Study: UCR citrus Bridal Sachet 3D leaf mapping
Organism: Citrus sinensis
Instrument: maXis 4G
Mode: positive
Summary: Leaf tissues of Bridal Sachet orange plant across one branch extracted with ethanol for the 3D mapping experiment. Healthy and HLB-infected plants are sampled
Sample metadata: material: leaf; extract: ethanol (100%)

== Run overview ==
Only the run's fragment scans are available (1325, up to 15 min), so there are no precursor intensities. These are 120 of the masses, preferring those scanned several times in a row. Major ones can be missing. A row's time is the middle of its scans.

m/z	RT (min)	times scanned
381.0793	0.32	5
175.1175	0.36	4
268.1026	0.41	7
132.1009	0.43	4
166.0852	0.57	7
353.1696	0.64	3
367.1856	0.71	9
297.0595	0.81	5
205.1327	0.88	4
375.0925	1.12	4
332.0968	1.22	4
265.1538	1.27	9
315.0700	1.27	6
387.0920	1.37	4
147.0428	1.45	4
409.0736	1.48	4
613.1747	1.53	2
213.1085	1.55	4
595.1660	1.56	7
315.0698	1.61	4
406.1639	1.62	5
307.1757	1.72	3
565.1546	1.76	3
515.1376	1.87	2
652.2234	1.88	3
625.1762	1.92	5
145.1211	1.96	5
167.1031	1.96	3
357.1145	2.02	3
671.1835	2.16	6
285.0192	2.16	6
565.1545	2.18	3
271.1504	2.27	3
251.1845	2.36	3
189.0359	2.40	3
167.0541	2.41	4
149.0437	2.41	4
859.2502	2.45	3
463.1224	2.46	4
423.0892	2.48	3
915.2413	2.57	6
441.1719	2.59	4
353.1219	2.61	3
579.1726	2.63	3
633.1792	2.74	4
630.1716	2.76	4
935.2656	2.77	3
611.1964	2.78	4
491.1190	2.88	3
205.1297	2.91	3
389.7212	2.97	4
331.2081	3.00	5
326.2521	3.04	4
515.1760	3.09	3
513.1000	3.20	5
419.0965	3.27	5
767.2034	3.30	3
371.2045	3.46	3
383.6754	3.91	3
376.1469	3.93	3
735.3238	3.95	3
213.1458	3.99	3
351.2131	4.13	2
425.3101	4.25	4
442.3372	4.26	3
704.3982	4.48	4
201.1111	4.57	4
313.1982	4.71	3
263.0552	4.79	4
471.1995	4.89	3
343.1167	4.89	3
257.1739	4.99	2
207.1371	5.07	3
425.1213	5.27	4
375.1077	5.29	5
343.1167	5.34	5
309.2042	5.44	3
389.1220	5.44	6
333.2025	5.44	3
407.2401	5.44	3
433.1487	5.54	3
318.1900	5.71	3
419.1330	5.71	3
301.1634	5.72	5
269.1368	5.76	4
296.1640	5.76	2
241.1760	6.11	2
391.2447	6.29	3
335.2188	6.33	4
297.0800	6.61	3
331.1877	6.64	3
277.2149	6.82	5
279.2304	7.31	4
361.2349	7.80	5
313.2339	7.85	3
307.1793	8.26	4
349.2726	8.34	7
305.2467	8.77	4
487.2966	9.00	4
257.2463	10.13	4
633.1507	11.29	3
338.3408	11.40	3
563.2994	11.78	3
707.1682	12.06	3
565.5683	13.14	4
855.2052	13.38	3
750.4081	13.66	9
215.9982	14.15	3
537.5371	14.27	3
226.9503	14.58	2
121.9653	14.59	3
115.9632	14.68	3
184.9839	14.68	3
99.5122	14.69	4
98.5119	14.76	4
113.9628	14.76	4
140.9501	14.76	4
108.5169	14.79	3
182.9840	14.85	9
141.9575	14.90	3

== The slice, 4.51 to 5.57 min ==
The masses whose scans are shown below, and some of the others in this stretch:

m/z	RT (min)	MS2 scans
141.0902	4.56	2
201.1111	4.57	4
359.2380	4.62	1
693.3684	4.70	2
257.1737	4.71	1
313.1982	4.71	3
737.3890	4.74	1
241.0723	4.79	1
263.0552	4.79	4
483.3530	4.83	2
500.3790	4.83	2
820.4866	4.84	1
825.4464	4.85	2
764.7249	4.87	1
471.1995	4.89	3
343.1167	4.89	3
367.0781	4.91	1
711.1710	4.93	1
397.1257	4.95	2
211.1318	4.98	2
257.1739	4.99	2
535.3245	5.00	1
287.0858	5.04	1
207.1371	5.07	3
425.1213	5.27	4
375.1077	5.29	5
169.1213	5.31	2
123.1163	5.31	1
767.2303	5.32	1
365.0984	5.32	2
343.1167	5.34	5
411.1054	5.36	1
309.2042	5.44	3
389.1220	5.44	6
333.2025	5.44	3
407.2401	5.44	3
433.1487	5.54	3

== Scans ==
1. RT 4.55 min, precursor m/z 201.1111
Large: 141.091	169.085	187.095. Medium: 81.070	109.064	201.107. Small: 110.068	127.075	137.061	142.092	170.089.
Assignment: Fragments: 187.095 C9H15O4+, 169.085 C9H13O3+, 141.091 C8H13O2+, 127.075 C7H11O2+, 109.064 C7H9O+, 81.070 C6H9+. Likely formula C10H16O4 ([M+H]+, ion C10H17O4+).
Structure candidates for C10H16O4 [M+H]+, most likely first: dimethyl cyclohexanedicarboxylate, COC(=O)C1CCC(C(=O)OC)CC1 21% | dimethyl cyclohexane-1,1-dicarboxylate, COC(=O)C1(C(=O)OC)CCCCC1 8% | dimethyl (1R,2R)-cyclohexane-1,2-dicarboxylate, COC(=O)C1CCCCC1C(=O)OC 4% | dimethyl 3-methylcyclopentane-1,1-dicarboxylate, COC(=O)C1(C(=O)OC)CCC(C)C1 4% | other 63%

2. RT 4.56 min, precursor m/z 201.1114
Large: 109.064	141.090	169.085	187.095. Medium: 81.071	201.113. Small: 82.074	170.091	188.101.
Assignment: Likely formula C10H16O4 ([M+H]+, ion C10H17O4+). This scan alone may not settle the call.
Structure candidates for C10H16O4 [M+H]+, most likely first: dimethyl cyclohexane-1,1-dicarboxylate, COC(=O)C1(C(=O)OC)CCCCC1 6% | dimethyl cyclohexanedicarboxylate, COC(=O)C1CCC(C(=O)OC)CC1 6% | other 88%

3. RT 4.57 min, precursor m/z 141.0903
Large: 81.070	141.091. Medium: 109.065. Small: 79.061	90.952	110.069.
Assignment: Likely formula C8H12O2 ([M+H]+, ion C8H13O2+).
Structure candidates for C8H12O2 [M+H]+, most likely first: 2-methoxy-5,5-dimethylcyclopent-2-en-1-one, COC1=CCC(C)(C)C1=O 7% | methyl spiro[2.3]hexane-6-carboxylate, COC(=O)C1CCC12CC2 7% | 2-methoxybicyclo[3.2.0]heptan-3-one, COC1C(=O)CC2CCC21 5% | other 81%

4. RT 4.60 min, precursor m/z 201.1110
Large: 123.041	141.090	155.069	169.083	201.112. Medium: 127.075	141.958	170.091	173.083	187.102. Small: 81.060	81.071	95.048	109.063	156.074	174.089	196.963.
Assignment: Composition C10H17O4+; not identified further. This scan alone may not settle the call. Some main peaks are unassigned, so the spectrum may be mixed.

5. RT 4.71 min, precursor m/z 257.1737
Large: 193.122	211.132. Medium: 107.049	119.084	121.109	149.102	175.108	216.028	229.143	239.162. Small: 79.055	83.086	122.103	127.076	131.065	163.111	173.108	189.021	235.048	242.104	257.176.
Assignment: Fragment formulas: 211.132 C12H19O3+, 193.122 C12H17O2+. Best ion formula, uncertain: C14H25O4+.

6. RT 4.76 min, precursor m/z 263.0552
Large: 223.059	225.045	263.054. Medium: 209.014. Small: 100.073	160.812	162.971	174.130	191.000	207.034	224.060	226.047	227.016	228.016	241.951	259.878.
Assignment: Reads as siloxane background ion.

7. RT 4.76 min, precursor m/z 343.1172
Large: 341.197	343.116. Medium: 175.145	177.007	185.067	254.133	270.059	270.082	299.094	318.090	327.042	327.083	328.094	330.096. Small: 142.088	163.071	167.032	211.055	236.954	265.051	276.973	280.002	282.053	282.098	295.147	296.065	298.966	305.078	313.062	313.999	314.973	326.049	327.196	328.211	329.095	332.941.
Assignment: Best ion formula, uncertain: C19H19O6+. Some main peaks are unassigned, so the spectrum may be mixed.

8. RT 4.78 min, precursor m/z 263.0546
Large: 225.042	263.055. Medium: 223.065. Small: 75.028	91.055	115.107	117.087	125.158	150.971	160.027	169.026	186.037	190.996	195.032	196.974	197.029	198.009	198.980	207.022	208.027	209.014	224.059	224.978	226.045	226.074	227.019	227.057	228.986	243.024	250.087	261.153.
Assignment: Reads as siloxane background ion. This scan alone may not settle the call.

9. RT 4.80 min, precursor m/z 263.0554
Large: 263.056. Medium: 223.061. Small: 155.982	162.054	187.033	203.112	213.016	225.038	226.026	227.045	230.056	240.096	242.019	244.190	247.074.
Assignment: Reads as siloxane background ion. This scan alone may not settle the call.

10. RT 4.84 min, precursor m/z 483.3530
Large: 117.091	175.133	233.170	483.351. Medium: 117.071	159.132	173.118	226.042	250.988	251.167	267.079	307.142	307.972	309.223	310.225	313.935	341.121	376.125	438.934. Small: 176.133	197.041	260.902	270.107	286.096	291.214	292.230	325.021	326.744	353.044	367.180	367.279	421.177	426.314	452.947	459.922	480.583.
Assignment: Peaks explained: 175.133 C9H19O3+, 117.091 C6H13O2+. Likely PPG (8), CC(O)COC(C)COC(C)COC(C)COC(C)COC(C)COC(C)COC(C)CO (C24H50O9, [M+H]+).

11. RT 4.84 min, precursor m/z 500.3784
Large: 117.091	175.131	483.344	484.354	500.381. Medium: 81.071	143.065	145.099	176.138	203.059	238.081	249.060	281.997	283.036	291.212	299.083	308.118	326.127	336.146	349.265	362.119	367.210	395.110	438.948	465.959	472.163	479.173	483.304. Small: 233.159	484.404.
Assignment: Appears at about the same time as scan 10, and the two masses fit one molecule, C24H50O9, as [M+H]+ there and [M+NH4]+ here. So this ion is probably C24H54NO9+.

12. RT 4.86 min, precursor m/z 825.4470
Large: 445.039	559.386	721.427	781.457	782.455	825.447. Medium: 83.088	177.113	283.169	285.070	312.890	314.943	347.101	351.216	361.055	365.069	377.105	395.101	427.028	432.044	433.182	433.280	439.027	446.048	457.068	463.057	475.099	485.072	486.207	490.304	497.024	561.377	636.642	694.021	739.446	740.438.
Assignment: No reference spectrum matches. No formula scored well. Neutral losses: CO2 to 781.457, C3H2O3 to 739.446.

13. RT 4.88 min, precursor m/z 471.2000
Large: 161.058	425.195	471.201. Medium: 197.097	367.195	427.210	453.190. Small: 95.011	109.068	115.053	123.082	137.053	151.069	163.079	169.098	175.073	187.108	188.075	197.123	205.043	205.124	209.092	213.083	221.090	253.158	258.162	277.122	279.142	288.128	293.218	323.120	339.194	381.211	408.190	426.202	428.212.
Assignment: Fragment formulas: 425.195 C25H29O6+, 161.058 C10H9O2+. [M+H]+ of C26H30O8; probably Limonin, CC1(C)OC2CC(=O)OCC23C1CC(=O)C1(C)C3CCC2(C)C(c3ccoc3)OC(=O)C3OC321 or a near isomer. Likely class: Steroids and steroid derivatives.
Structure candidates for C26H30O8 [M+H]+, most likely first: Limonin, CC1(C)OC2CC(=O)OCC23C1CC(=O)C1(C)C3CCC2(C)C(c3ccoc3)OC(=O)C3OC321 38% | CC1(C)OC2CC(=O)OCC23C1CC(=O)C1(C)C3CCC2(C)C(c3ccco3)OC(=O)C3OC321 11% | CC1(C)OC2CCC(=O)OC23C1CC(=O)C1(C)C3CCC2(C)C(c3ccoc3)OC(=O)C3OC321 4% | CC1(O)CC2CC(=O)OCC23C1CC(=O)C1(C)C3CCC2(C)C(c3ccoc3)OC(=O)C3OC321 4% | other 43%

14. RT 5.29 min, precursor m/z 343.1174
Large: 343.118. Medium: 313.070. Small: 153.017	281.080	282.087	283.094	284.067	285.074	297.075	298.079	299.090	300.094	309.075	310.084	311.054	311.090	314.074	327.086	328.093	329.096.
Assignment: Peaks explained: 327.086 C18H15O6+, 313.070 C17H13O6+, 309.075 C18H13O5+, 299.090 C17H15O5+, 297.075 C17H13O5+, 285.074 C16H13O5+. C19H18O6, seen as [M+H]+. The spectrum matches Scutellarein tetramethyl ether, COc1cc2oc(-c3ccc(OC)cc3)cc(=O)c2c(OC)c1OC (MSI level 2).

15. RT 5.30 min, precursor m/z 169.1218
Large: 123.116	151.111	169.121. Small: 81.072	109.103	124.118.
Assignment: Likely formula C10H16O2 ([M+H]+, ion C10H17O2+).
Structure candidates for C10H16O2 [M+H]+, most likely first: Geranic acid, CC(C)=CCCC(C)=CC(=O)O 31% | Chrysanthemic acid, CC(C)=CC1C(C(=O)O)C1(C)C 10% | CC1COC(=O)C2C(C)CCC12 9% | 1,2,5,6-Tetrahydrocuminic acid, CC(C)C1=CCC(C(=O)O)CC1 4% | other 46%

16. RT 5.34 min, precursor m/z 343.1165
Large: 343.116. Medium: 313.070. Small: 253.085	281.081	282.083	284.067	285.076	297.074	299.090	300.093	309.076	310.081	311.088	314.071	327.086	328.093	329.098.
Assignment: Assigned product ions: 313.070 C17H13O6+, 299.090 C17H15O5+, 297.074 C17H13O5+. Tentative: Scutellarein tetramethyl ether (C19H18O6, [M+H]+), COc1ccc(-c2cc(=O)c3c(OC)c(OC)c(OC)cc3o2)cc1, or a close isomer. The spectrum does not separate it from 7,3',4',5'-tetramethoxyflavone (COc1ccc2c(=O)cc(-c3cc(OC)c(OC)c(OC)c3)oc2c1).

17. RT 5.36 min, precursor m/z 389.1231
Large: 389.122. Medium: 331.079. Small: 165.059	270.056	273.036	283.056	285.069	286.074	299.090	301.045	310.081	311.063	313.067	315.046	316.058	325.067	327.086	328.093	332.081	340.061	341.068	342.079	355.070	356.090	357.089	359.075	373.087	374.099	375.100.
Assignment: Fragment formulas: 359.075 C18H15O8+, 331.079 C17H15O7+, 327.086 C18H15O6+, 299.090 C17H15O5+. [M+H]+ of C20H20O8: Artemetin, COc1ccc(-c2oc3cc(OC)c(OC)c(O)c3c(=O)c2OC)cc1OC, or an isomer much like it. Likely class: Flavonoids.
Structure candidates for C20H20O8 [M+H]+, most likely first: Artemetin, COc1ccc(-c2oc3cc(OC)c(OC)c(O)c3c(=O)c2OC)cc1OC 21% | other 79%

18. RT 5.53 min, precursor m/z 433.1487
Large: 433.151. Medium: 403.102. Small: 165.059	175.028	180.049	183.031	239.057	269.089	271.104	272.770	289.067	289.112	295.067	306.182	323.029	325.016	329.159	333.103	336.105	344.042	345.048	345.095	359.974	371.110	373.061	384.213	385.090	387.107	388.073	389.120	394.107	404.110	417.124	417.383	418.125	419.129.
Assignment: Assigned ions: 403.102 C20H19O9+, 389.120 C20H21O8+, 387.107 C20H19O8+, 385.090 C20H17O8+. Likely formula C22H24O9 ([M+H]+, ion C22H25O9+). Likely class: Flavonoids.
Structure candidates for C22H24O9 [M+H]+, most likely first: Agecorynin C, COc1cc(OC)c(-c2cc(=O)c3c(OC)c(OC)c(OC)c(OC)c3o2)cc1OC 8% | Benthamitin, COc1cc(OC)c(-c2oc3cc(OC)c(OC)c(OC)c3c(=O)c2OC)cc1OC 4% | other 88%

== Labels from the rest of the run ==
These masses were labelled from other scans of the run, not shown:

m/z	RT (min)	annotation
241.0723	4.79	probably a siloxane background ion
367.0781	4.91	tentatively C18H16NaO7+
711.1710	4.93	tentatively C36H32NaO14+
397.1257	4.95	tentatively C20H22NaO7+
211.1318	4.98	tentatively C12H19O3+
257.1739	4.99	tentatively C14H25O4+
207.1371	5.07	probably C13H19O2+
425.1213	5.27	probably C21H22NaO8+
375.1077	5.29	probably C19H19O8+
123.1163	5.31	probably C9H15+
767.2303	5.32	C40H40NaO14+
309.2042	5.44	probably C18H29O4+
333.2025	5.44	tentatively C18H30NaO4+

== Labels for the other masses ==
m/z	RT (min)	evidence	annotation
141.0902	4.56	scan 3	probably C8H12O2 [M+H]+
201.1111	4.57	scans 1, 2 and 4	probably C10H16O4 [M+H]+
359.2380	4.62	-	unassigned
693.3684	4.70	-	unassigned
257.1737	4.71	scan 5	tentatively C14H25O4+
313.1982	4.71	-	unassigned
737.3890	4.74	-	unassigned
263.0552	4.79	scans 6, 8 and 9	probably a siloxane background ion
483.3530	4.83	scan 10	likely PPG (8), C24H50O9 [M+H]+, usually a lab contaminant
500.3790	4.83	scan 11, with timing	probably [M+NH4]+ of the molecule that gives 483.3530 (likely PPG (8)), usually a lab contaminant
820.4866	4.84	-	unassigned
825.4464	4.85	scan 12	unassigned
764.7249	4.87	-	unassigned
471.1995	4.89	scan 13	likely Limonin or an isomer, C26H30O8 [M+H]+
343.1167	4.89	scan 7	tentatively C19H19O6+ (the spectrum may be mixed)
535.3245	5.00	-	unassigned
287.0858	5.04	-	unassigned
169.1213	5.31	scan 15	probably C10H16O2 [M+H]+
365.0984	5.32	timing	probably [M+Na]+ of the molecule that gives 343.1167 (putatively Scutellarein tetramethyl ether)
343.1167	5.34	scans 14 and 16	putatively Scutellarein tetramethyl ether, C19H18O6 [M+H]+
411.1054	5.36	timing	probably [M+Na]+ of the molecule that gives 389.1220 (Artemetin or an isomer)
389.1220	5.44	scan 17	Artemetin or an isomer, C20H20O8 [M+H]+
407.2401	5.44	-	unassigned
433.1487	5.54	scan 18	probably C22H24O9 [M+H]+

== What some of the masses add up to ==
- At 4.83 min, 2 masses probably come from one molecule, likely PPG (8) (C24H50O9), usually a lab contaminant: 483.3530 [M+H]+ and 500.3790 [M+NH4]+.
- At 5.34 min, 2 masses probably come from one molecule, putatively Scutellarein tetramethyl ether (C19H18O6): 343.1167 [M+H]+ and 365.0984 [M+Na]+.
- At 5.44 min, 2 masses probably come from one molecule, Artemetin or an isomer (C20H20O8): 389.1220 [M+H]+ and 411.1054 [M+Na]+.